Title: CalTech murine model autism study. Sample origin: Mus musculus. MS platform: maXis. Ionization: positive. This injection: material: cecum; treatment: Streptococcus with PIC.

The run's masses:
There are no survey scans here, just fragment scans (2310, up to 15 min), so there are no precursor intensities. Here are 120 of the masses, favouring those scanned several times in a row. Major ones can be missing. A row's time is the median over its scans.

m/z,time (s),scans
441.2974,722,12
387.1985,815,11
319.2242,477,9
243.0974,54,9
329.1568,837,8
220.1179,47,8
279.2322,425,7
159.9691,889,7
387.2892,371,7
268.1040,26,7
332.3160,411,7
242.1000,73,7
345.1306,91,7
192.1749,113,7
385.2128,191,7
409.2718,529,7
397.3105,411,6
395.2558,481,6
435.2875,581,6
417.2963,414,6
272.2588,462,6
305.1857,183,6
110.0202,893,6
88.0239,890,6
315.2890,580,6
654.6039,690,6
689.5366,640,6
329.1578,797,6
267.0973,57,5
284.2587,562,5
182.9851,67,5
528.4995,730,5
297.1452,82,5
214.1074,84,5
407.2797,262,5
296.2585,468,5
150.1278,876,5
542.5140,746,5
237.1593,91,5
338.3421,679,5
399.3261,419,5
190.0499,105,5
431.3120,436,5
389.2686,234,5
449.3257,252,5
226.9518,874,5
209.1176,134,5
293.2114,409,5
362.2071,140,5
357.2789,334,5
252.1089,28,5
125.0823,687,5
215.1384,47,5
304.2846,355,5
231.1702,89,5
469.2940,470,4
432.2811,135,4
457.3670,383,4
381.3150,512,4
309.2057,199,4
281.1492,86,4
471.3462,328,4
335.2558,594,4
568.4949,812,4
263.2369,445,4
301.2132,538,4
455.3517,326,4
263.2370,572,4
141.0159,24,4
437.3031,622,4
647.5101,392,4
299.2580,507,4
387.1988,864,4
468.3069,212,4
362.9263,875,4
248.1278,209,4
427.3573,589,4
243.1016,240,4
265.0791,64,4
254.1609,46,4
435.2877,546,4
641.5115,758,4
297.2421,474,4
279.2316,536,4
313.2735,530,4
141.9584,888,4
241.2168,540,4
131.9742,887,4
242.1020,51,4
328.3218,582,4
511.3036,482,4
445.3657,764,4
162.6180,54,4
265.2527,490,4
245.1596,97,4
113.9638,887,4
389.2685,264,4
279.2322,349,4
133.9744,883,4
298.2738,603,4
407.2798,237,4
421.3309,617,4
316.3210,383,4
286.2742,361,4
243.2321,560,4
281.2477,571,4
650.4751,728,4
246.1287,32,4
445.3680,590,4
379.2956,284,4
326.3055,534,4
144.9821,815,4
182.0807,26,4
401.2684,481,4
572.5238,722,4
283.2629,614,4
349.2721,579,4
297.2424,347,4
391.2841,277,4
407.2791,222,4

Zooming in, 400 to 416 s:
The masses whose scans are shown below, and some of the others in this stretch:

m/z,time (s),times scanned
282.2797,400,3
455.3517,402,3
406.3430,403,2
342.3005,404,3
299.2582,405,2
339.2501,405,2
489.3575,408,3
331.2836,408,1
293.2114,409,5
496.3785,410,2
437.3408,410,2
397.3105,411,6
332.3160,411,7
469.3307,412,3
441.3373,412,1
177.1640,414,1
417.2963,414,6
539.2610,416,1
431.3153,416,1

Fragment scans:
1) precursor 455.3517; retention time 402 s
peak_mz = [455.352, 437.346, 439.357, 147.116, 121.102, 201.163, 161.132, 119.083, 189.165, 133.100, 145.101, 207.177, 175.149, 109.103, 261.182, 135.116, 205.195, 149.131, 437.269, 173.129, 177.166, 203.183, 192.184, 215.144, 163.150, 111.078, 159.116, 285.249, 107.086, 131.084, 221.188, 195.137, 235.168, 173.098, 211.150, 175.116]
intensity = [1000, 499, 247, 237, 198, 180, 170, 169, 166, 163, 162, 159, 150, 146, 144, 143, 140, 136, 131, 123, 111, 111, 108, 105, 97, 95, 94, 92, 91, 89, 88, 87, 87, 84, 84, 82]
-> Ion formula C30H47O3+; adduct and structure open.

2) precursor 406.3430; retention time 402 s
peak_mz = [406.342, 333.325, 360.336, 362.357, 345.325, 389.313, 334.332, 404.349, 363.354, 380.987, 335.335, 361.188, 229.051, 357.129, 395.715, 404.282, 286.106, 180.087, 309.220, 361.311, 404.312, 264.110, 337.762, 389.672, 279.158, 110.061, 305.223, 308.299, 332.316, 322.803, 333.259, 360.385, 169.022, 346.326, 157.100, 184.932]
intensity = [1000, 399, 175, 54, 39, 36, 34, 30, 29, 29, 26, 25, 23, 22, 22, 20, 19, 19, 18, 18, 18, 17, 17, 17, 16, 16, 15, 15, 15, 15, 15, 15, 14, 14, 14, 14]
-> Ion C24H44N3O2+, likely [M+H]+ of C24H43N3O2; structure open. This scan alone may not settle the call. (p = 0.90).
Peak formulas, by exact mass:
  406.342: precursor
  360.336: C23H42N3+ (loss of CH2O2)
  345.325: C23H41N2+ (loss of CH3NO2)
  333.325: C22H41N2+ (loss of C2H3NO2)

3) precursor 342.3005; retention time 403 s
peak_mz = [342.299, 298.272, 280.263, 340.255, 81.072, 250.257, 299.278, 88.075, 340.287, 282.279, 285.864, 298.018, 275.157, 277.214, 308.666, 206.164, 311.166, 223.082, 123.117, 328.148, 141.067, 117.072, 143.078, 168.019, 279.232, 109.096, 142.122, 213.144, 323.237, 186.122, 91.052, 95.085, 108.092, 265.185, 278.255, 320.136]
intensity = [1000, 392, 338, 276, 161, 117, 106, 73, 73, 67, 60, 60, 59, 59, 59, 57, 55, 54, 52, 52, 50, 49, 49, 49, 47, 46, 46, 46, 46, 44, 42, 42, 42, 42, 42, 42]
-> Ion formula probably C20H40NO3+.

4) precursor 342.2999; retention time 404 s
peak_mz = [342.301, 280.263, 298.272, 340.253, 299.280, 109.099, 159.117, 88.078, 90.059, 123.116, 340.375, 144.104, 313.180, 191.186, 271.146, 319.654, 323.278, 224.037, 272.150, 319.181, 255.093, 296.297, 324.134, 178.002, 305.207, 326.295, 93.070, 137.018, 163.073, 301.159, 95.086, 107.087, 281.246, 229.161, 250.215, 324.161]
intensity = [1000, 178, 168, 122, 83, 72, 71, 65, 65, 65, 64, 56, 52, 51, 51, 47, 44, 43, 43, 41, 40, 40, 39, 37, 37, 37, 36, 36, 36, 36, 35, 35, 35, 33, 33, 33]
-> Ion formula C20H40NO3+; adduct and structure open.

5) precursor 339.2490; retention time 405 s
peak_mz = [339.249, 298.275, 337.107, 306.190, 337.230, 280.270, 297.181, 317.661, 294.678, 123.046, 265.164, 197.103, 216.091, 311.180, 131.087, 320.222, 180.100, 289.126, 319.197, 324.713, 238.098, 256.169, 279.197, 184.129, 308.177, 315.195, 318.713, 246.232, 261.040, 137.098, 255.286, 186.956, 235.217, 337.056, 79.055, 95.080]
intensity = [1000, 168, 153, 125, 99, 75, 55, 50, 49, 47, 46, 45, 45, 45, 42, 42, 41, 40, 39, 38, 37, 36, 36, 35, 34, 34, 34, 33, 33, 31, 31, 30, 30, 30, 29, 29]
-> Low-mass fragments fit 131.087 C10H11+, 79.055 C6H7+. No formula scored well. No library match.

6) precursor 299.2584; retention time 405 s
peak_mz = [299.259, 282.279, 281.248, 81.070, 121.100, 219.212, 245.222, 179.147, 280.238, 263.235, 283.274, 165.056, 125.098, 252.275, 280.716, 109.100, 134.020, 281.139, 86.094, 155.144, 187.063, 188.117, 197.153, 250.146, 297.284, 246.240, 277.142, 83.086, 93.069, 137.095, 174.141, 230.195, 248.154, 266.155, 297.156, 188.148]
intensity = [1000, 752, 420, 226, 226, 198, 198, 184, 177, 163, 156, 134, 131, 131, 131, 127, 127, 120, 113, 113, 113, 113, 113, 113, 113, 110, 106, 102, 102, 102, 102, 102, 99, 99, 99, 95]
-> Ion formula probably C18H35O3+.

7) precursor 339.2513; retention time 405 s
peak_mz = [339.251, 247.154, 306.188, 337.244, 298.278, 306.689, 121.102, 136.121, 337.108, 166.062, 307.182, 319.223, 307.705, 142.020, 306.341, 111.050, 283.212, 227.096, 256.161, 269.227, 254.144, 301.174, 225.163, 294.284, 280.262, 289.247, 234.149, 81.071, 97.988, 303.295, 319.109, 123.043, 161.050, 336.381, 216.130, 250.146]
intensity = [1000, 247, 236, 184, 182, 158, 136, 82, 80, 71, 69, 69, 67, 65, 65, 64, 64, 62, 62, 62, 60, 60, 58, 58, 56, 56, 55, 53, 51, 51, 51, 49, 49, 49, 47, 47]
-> Low-mass fragments fit 121.102 C9H13+, 81.071 C6H9+. No formula scored well. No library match.

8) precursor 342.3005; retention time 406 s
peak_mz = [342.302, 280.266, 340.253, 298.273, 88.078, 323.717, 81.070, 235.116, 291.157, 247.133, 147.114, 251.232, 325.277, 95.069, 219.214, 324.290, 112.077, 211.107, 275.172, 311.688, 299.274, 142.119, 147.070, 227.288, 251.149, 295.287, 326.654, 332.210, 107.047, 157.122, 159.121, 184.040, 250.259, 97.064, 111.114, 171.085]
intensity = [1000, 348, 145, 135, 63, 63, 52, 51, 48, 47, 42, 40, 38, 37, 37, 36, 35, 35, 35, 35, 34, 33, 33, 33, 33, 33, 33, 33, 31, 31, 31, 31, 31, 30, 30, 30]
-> Ion formula C20H40NO3+; adduct and structure open.

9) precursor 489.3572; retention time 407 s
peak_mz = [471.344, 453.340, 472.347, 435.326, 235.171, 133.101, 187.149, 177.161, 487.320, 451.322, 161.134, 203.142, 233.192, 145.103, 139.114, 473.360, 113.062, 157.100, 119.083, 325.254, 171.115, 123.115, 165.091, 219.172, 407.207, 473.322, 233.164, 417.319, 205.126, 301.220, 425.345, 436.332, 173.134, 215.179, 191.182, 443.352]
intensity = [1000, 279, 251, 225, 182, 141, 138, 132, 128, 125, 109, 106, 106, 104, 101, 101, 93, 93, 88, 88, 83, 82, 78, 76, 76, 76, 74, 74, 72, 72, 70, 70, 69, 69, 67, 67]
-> Ion formula C30H49O5+; adduct and structure open. (p = 0.99).
Peak formulas, by exact mass:
  471.344: C30H47O4+ (loss of H2O)
  453.340: C30H45O3+ (loss of 2 H2O)
  443.352: C29H47O3+ (loss of CH2O2)
  435.326: C30H43O2+ (loss of 3 H2O)
  425.345: C29H45O2+ (loss of CH2O2 + H2O)
  417.319: C30H41O+
  325.254: C23H33O+
  235.171: C15H23O2+
  215.179: C16H23+
  203.142: C14H19O+
  187.149: C14H19+
  165.091: C10H13O2+
  157.100: C12H13+
  133.101: C10H13+

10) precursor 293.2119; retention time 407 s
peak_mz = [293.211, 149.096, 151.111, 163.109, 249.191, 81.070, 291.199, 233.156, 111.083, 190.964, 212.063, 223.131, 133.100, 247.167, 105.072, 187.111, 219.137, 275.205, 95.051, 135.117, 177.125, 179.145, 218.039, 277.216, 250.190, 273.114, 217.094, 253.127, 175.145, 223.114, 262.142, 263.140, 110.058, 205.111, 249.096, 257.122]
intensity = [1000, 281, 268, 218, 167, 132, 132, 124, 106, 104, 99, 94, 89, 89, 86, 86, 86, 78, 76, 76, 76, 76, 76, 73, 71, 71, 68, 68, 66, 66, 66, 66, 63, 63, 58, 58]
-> Ion formula probably C18H29O3+. This scan alone may not settle the call.

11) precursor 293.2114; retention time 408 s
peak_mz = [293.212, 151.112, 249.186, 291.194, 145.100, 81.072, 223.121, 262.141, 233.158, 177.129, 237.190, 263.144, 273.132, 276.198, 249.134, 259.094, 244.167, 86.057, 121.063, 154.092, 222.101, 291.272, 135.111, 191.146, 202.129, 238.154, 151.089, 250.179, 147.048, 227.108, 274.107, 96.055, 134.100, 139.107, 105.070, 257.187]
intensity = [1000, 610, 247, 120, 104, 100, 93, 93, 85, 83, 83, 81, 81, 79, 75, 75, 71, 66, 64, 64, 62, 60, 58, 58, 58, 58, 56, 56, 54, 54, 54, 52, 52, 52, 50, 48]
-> Ion C18H29O3+, likely [M+H]+ of C18H28O3; structure open.

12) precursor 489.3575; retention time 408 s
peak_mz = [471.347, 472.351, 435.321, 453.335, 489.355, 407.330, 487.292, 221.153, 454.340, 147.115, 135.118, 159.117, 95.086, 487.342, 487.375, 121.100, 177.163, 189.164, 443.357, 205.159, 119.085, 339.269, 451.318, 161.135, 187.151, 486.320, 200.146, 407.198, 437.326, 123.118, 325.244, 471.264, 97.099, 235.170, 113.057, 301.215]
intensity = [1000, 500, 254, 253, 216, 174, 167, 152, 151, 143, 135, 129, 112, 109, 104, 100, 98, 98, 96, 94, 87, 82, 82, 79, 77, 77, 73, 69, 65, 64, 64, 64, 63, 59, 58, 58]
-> Ion C30H49O5+, likely [M+H]+ of C30H48O5; structure open. (p = 0.85).
Peak formulas, by exact mass:
  489.355: precursor
  471.347: C30H47O4+ (loss of H2O)
  453.335: C30H45O3+ (loss of 2 H2O)
  407.330: C29H43O+
  339.269: C24H35O+
  301.215: C20H29O2+
  235.170: C15H23O2+
  221.153: C14H21O2+
  205.159: C14H21O+
  189.164: C14H21+
  177.163: C13H21+
  159.117: C12H15+
  123.118: C9H15+
  121.100: C9H13+
  119.085: C9H11+
  95.086: C7H11+
Structure candidates for C30H48O5 [M+H]+, most likely first:
  Asiatic Acid, CC1CCC2(C(=O)O)CCC3(C)C(=CCC4C5(C)CC(O)C(O)C(C)(CO)C5CCC43C)C2C1C, p=27%
  Madasiatic acid, CC1CCC2(C(=O)O)CCC3(C)C(=CCC4C5(C)CC(O)C(O)C(C)(C)C5C(O)CC43C)C2C1C, p=14%
  bayogenin, CC1(C)CCC2(C(=O)O)CCC3(C)C(=CCC4C5(C)CC(O)C(O)C(C)(CO)C5CCC43C)C2C1, p=11%
  euscaphic acid, CC1CCC2(C(=O)O)CCC3(C)C(=CCC4C5(C)CC(O)C(O)C(C)(C)C5CCC43C)C2C1(C)O, p=10%
  Orthosphenic acid, CC1C23CCC4C(C)(CCC5(C)C6CC(C)(C(=O)O)CCC6(C)CCC45C)C2CC(O)C1(O)OC3, p=8%
  none of these, p=30%

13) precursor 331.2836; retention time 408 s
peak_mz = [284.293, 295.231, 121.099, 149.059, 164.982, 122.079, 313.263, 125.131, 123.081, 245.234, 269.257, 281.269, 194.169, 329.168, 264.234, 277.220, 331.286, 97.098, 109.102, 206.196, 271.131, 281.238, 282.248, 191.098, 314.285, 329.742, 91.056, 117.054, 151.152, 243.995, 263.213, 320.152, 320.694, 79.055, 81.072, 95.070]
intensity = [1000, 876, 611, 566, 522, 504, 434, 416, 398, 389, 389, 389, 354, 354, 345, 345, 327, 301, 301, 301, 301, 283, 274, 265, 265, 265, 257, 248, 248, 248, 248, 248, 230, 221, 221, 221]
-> Ion formula C19H39O4+; adduct and structure open. This scan alone may not settle the call. Some main peaks are unassigned, so the spectrum may be mixed.

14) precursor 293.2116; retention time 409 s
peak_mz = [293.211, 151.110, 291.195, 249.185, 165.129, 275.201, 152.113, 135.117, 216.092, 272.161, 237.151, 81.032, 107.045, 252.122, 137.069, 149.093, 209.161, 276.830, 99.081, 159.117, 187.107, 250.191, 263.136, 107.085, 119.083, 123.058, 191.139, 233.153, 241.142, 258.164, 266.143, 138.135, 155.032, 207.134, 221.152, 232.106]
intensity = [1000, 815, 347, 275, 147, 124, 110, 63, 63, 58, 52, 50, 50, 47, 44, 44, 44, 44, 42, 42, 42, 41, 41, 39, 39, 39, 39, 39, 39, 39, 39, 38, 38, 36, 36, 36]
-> Ion C18H29O3+, likely [M+H]+ of C18H28O3; structure open.

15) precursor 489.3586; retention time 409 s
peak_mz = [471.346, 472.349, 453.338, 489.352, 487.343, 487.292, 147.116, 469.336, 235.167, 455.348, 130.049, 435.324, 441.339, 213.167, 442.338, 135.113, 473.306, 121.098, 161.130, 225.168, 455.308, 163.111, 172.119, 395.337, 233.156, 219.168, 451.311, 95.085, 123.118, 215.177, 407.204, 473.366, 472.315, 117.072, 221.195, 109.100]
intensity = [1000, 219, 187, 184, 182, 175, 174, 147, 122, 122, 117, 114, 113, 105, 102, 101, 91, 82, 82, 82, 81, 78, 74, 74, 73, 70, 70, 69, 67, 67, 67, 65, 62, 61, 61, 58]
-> Ion formula C30H49O5+; adduct and structure open. (p = 0.97).
Peak formulas, by exact mass:
  489.352: precursor
  471.346: C30H47O4+ (loss of H2O)
  453.338: C30H45O3+ (loss of 2 H2O)
  441.339: C29H45O3+ (loss of CH4O2)
  435.324: C30H43O2+ (loss of 3 H2O)
  163.111: C11H15O+
  147.116: C11H15+
  123.118: C9H15+
  109.100: C8H13+
  95.085: C7H11+

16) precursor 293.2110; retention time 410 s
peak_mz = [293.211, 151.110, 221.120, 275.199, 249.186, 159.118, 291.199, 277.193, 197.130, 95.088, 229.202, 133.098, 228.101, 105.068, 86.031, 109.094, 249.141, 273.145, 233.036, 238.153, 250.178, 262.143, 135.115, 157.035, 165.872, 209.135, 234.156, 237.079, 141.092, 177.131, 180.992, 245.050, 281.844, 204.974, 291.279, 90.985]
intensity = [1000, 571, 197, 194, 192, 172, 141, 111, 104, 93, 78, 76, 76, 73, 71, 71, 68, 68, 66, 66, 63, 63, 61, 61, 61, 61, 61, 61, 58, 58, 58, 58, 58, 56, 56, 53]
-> Ion formula C18H29O3+; adduct and structure open.

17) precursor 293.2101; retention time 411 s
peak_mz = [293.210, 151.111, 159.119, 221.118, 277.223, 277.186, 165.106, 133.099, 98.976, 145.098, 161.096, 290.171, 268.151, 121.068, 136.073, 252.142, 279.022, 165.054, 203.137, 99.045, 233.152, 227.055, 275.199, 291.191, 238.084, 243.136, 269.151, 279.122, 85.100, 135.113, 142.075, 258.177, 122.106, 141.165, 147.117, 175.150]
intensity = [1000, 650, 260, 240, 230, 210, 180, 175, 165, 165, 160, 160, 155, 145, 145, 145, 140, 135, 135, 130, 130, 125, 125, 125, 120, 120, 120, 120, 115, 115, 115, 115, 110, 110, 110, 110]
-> Ion C18H29O3+, likely [M+H]+ of C18H28O3; structure open. Some main peaks are unassigned, so the spectrum may be mixed.

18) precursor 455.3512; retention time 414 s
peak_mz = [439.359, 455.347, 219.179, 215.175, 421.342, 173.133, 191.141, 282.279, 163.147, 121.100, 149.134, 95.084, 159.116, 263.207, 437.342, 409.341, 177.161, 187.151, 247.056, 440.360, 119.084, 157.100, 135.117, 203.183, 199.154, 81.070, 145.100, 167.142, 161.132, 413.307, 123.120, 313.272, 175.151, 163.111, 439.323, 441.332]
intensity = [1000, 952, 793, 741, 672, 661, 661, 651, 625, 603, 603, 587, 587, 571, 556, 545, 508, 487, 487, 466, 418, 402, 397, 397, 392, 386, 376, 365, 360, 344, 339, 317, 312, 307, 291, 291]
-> Losses from the precursor: H2O to 437.342, C3H6 to 413.307. Low-mass fragments fit 173.133 C13H17+, 135.117 C10H15+, 81.070 C6H9+. No formula scored well. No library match.

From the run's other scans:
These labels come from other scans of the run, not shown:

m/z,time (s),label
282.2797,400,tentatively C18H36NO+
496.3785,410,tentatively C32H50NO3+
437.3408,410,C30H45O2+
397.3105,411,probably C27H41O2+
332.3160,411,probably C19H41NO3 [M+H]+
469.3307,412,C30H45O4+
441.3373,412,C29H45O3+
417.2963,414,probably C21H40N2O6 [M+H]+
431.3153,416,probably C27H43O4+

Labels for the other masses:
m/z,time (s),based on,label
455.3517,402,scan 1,probably C30H47O3+
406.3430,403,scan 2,probably C24H43N3O2 [M+H]+
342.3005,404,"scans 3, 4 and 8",tentatively C20H40NO3+
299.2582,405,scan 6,tentatively C18H35O3+
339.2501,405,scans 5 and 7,unknown
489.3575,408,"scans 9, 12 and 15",probably C30H48O5 [M+H]+
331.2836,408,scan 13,probably C19H39O4+ (the spectrum may be mixed)
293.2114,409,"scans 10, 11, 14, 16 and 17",probably C18H28O3 [M+H]+
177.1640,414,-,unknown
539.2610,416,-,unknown